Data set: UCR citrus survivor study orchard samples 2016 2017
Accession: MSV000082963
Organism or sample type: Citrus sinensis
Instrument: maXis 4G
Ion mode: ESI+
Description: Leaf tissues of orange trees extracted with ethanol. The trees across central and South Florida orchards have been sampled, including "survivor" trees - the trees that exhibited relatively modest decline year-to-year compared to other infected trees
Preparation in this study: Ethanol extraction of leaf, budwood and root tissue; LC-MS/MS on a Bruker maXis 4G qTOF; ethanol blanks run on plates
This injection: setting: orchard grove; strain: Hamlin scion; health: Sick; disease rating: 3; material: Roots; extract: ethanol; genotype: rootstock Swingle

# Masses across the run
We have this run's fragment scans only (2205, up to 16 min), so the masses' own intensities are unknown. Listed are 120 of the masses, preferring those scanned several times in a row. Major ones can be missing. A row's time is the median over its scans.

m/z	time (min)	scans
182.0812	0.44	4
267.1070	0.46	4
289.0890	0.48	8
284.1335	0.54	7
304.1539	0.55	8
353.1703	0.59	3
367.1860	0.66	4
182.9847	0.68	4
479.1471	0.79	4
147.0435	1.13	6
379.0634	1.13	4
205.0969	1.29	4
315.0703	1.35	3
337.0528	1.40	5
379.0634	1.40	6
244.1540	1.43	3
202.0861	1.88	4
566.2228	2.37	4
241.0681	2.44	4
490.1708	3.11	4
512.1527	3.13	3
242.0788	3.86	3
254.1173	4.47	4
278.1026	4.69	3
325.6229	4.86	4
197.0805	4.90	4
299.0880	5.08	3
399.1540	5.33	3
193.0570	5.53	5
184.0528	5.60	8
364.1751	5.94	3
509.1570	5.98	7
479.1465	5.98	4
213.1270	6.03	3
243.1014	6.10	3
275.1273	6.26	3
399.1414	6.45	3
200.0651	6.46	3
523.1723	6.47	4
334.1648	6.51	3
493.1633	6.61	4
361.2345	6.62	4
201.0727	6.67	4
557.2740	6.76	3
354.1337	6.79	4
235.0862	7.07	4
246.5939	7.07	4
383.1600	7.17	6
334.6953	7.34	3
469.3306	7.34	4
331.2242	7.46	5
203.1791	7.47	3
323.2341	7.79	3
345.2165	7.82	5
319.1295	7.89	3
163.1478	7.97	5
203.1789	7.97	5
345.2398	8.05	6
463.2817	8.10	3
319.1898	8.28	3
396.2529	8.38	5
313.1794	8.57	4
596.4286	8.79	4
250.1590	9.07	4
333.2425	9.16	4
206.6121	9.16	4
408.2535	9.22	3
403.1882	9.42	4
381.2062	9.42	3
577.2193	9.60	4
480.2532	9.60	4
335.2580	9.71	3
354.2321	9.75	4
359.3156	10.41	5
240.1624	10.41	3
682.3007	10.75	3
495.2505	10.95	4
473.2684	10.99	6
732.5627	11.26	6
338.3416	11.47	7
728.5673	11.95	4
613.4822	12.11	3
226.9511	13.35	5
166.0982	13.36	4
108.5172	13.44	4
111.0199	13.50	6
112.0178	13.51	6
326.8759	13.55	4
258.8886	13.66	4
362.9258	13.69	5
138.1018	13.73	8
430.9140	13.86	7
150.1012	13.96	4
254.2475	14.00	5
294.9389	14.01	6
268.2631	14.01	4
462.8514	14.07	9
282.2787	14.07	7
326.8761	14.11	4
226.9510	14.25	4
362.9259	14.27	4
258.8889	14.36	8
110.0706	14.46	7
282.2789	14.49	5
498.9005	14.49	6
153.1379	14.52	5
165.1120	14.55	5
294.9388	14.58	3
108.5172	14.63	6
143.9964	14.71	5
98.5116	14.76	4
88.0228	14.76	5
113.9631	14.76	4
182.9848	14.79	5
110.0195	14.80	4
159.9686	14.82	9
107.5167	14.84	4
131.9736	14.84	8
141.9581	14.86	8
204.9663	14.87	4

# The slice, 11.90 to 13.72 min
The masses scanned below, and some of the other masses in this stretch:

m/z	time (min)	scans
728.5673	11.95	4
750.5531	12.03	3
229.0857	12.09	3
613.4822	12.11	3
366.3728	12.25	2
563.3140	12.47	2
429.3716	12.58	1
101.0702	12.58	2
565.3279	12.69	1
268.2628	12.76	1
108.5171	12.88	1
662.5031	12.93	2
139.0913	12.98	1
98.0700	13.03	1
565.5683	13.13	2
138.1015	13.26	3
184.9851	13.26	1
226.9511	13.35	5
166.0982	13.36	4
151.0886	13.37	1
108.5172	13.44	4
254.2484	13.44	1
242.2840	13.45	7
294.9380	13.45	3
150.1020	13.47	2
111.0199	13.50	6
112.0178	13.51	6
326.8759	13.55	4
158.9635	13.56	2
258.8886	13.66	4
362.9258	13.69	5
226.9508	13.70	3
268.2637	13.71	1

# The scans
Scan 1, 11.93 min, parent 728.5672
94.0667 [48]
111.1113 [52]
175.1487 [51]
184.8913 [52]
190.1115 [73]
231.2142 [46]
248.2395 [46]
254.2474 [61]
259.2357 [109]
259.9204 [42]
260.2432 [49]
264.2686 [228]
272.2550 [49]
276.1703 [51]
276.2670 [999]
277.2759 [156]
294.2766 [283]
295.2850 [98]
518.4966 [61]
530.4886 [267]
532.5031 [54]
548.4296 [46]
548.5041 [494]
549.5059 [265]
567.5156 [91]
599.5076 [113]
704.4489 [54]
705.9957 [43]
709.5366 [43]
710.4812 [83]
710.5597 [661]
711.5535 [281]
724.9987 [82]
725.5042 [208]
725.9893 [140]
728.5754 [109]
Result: [M+H]+ of HexCer 35:2;O3, C41H77NO9.
Peaks: m/z 710.5597 C41H76NO8+ (H2O lost) | m/z 567.5156 C39H67O2+ | m/z 549.5059 C39H65O+ | m/z 548.5041 C35H66NO3+ | m/z 532.5031 C35H66NO2+ | m/z 294.2766 C19H36NO+ | m/z 276.2670 C19H34N+ | m/z 264.2686 C18H34N+ | m/z 254.2474 C16H32NO+ | m/z 175.1487 C13H19+

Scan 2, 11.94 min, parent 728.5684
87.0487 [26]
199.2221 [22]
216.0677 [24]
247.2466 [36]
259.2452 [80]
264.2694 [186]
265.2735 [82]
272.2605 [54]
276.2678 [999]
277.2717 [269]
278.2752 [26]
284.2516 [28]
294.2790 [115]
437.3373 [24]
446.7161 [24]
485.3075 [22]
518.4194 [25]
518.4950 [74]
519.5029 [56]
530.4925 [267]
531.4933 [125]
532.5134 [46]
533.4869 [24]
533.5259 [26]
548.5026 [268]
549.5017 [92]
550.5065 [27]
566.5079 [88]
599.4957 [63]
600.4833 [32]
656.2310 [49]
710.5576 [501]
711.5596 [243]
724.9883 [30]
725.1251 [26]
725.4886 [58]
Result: [M+H]+ of HexCer 35:2;O3, C41H77NO9.
Peaks: m/z 710.5576 C41H76NO8+ (H2O lost) | m/z 566.5079 C35H68NO4+ | m/z 549.5017 C39H65O+ | m/z 548.5026 C35H66NO3+ | m/z 530.4925 C35H64NO2+ | m/z 518.4950 C34H64NO2+ | m/z 294.2790 C19H36NO+ | m/z 276.2678 C19H34N+ | m/z 264.2694 C18H34N+

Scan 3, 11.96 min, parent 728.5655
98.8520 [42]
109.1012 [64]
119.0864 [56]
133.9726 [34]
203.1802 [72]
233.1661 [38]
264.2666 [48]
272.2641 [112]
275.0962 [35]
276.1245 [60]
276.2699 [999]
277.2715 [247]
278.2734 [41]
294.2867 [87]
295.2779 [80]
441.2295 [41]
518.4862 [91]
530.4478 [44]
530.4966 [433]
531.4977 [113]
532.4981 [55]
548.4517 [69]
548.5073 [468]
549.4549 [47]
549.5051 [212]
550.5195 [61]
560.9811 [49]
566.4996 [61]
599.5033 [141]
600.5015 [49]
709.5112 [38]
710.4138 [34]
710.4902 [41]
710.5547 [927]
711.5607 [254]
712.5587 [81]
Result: [M+H]+ of HexCer 35:2;O3, C41H77NO9.
Peaks: m/z 710.5547 C41H76NO8+ (H2O lost) | m/z 600.5015 C38H66NO4+ | m/z 599.5033 C39H67O4+ | m/z 550.5195 C35H68NO3+ | m/z 549.5051 C39H65O+ | m/z 548.4517 C30H62NO7+ | m/z 276.2699 C19H34N+ | m/z 276.1245 C15H18NO4+ | m/z 264.2666 C18H34N+ | m/z 203.1802 C15H23+ | m/z 119.0864 C9H11+ | m/z 109.1012 C8H13+

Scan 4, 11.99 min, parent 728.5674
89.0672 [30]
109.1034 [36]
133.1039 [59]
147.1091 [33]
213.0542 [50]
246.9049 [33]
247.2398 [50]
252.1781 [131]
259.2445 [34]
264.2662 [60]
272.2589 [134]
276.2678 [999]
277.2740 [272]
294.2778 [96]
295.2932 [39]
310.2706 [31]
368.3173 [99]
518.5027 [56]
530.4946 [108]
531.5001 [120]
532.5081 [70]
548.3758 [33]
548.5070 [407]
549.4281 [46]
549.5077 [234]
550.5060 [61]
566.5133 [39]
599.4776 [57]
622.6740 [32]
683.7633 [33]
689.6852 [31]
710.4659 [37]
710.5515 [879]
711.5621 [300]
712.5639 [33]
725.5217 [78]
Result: [M+H]+ of HexCer 35:2;O3, C41H77NO9.
Peaks: m/z 710.5515 C41H76NO8+ (H2O lost) | m/z 532.5081 C35H66NO2+ | m/z 530.4946 C35H64NO2+ | m/z 368.3173 C22H42NO3+ | m/z 294.2778 C19H36NO+ | m/z 276.2678 C19H34N+ | m/z 272.2589 C16H34NO2+ | m/z 264.2662 C18H34N+ | m/z 252.1781 C11H26NO5+ | m/z 247.2398 C18H31+ | m/z 213.0542 C13H9O3+

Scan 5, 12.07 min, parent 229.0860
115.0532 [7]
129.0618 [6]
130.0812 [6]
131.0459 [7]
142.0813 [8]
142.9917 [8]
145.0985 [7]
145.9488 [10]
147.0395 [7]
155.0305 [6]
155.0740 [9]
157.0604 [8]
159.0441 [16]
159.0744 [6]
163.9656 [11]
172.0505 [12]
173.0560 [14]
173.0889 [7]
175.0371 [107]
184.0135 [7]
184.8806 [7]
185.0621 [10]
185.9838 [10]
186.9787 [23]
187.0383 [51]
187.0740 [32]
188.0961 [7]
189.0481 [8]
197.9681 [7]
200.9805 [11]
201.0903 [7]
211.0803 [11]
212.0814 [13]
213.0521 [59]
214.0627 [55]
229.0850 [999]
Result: Ion C14H13O3+, likely [M+H]+ of C14H12O3; structure open.
Structure candidates for C14H12O3 [M+H]+, most likely first: 0.18 Seselin, CC1(C)C=Cc2c(ccc3ccc(=O)oc23)O1 | 0.11 Xanthyletin, CC1(C)C=Cc2cc3ccc(=O)oc3cc2O1 | 0.71 not listed
Peaks: m/z 229.0850 C14H13O3+ (precursor) | m/z 213.0521 C13H9O3+ (CH4 lost) | m/z 201.0903 C13H13O2+ (CO lost) | m/z 187.0740 C12H11O2+ (C2H2O lost) | m/z 187.0383 C11H7O3+ (C3H6 lost) | m/z 175.0371 C10H7O3+ (C4H6 lost) | m/z 159.0441 C10H7O2+ (C4H6O lost) | m/z 115.0532 C9H7+

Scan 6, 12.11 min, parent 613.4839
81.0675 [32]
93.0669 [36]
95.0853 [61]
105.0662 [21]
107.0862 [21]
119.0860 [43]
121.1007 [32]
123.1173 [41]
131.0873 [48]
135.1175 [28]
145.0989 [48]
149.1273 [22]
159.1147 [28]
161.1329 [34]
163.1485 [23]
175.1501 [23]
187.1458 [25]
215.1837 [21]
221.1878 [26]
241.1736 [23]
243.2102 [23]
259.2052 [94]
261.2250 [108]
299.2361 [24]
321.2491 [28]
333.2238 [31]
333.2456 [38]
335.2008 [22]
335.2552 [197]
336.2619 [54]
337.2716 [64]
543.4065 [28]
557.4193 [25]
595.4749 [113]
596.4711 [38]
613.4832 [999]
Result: Ion C39H65O5+, likely [M+H]+ of C39H64O5; structure open.
Peaks: m/z 613.4832 C39H65O5+ (precursor) | m/z 595.4749 C39H63O4+ (H2O lost) | m/z 557.4193 C35H57O5+ (C4H8 lost) | m/z 543.4065 C34H55O5+ (C5H10 lost) | m/z 337.2716 C21H37O3+ | m/z 335.2552 C21H35O3+ | m/z 335.2008 C23H27O2+ | m/z 299.2361 C21H31O+ | m/z 259.2052 C18H27O+ | m/z 243.2102 C18H27+ | m/z 221.1878 C15H25O+ | m/z 163.1485 C12H19+ | m/z 161.1329 C12H17+ | m/z 135.1175 C10H15+ | m/z 123.1173 C9H15+ | m/z 121.1007 C9H13+ | m/z 119.0860 C9H11+ | m/z 107.0862 C8H11+ | m/z 95.0853 C7H11+

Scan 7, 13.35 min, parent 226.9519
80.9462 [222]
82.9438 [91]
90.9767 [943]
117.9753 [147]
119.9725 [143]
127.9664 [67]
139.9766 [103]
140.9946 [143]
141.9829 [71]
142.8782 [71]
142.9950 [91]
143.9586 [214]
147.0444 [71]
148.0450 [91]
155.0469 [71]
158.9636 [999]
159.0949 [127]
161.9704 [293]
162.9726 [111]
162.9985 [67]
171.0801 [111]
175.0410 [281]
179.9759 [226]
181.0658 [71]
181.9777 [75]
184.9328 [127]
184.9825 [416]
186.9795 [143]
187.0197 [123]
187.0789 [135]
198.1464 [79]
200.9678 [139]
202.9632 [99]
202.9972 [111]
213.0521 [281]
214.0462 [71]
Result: Likely salt cluster ion. This scan alone may not settle the call.

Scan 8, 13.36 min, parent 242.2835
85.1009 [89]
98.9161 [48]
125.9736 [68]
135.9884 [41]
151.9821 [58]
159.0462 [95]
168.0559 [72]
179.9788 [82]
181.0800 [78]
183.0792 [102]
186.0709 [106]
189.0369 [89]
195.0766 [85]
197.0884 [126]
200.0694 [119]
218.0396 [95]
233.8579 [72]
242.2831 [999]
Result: Ion formula probably C16H36N+. This scan alone may not settle the call.

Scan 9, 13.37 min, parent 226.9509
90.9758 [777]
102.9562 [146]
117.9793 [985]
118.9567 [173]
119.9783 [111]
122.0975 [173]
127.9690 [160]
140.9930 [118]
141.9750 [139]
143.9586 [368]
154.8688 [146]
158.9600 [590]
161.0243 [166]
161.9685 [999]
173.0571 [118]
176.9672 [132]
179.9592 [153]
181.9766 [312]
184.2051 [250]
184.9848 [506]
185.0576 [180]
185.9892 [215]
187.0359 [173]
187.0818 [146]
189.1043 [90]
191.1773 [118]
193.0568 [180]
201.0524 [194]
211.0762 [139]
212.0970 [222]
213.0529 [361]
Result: Likely salt cluster ion. This scan alone may not settle the call.

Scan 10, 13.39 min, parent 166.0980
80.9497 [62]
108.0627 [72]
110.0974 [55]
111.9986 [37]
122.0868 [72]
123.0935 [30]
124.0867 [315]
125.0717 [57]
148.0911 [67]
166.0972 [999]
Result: Ion C8H12N3O+, likely [M+H]+ of C8H11N3O; structure open. This scan alone may not settle the call.
Peaks: m/z 166.0972 C8H12N3O+ (precursor) | m/z 125.0717 C6H9N2O+ (C2H3N lost) | m/z 124.0867 C6H10N3+ (C2H2O lost) | m/z 110.0974 C7H12N+ (CN2O lost)

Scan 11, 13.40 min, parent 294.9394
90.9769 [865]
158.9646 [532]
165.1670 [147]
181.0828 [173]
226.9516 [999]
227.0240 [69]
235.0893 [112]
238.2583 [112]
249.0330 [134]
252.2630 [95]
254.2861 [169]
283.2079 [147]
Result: Likely salt cluster ion.

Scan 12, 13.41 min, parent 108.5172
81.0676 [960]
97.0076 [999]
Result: Likely inorganic or metal-containing ion. This scan alone may not settle the call.

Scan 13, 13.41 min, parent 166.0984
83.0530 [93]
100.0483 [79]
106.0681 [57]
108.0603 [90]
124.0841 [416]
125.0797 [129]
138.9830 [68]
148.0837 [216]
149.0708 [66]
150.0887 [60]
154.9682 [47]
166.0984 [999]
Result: Ion formula probably C8H12N3O+. This scan alone may not settle the call.

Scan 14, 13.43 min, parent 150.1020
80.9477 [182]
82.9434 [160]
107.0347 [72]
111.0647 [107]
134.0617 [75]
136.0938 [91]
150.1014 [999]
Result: Ion formula probably C8H12N3+. This scan alone may not settle the call.

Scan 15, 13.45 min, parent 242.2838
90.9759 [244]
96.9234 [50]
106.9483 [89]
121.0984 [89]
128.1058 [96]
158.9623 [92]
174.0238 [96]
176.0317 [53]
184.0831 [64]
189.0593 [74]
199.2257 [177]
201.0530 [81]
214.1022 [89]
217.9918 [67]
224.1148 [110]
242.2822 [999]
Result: Ion formula probably C16H36N+.

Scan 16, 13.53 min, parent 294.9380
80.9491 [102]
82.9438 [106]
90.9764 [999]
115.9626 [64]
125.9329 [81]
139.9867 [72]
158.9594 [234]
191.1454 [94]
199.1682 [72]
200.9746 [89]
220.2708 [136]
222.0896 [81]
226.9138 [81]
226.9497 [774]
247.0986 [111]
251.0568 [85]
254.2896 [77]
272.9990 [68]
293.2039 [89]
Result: Likely salt cluster ion.

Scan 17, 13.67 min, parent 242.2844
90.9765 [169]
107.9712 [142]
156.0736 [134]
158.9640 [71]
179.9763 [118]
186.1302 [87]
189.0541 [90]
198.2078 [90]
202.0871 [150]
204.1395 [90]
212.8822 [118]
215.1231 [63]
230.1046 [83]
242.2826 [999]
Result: Ion formula probably C16H36N+.

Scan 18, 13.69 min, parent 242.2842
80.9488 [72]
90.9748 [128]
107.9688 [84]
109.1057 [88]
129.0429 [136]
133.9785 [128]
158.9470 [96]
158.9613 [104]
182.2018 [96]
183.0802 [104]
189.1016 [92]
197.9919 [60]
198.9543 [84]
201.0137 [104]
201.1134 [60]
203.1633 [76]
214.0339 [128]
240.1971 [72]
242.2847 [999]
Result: Ion formula probably C16H36N+.

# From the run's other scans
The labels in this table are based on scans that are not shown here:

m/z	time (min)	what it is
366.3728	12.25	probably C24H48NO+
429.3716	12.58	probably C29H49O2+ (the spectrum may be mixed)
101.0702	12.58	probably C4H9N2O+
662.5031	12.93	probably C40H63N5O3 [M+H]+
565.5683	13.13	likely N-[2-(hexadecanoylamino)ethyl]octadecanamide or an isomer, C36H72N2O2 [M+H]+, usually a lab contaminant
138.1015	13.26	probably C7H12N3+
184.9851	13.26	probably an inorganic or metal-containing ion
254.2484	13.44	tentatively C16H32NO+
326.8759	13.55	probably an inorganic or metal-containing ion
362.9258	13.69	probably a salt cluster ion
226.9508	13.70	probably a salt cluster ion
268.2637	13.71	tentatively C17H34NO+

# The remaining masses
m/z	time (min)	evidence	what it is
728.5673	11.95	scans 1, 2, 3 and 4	HexCer 35:2;O3, C41H77NO9 [M+H]+
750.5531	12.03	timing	probably [M+Na]+ of the molecule that gives 728.5673 (HexCer 35:2;O3)
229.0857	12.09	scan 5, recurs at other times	probably C14H12O3 [M+H]+ (perhaps background, or a peak's tail)
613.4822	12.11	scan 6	probably C39H64O5 [M+H]+
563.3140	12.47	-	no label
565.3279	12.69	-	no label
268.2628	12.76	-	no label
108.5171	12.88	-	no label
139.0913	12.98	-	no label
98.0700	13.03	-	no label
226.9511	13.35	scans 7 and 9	probably a salt cluster ion
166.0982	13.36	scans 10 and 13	probably C8H11N3O [M+H]+
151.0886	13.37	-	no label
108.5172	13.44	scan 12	probably an inorganic or metal-containing ion
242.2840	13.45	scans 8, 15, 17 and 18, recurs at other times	tentatively C16H36N+ (perhaps background, or a peak's tail)
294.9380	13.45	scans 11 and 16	probably a salt cluster ion
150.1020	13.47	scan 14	tentatively C8H12N3+
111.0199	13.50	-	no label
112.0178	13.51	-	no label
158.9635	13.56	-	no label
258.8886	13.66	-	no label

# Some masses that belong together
- At 11.95 min, 2 masses probably come from one molecule, HexCer 35:2;O3 (C41H77NO9): 728.5673 [M+H]+ and 750.5531 [M+Na]+.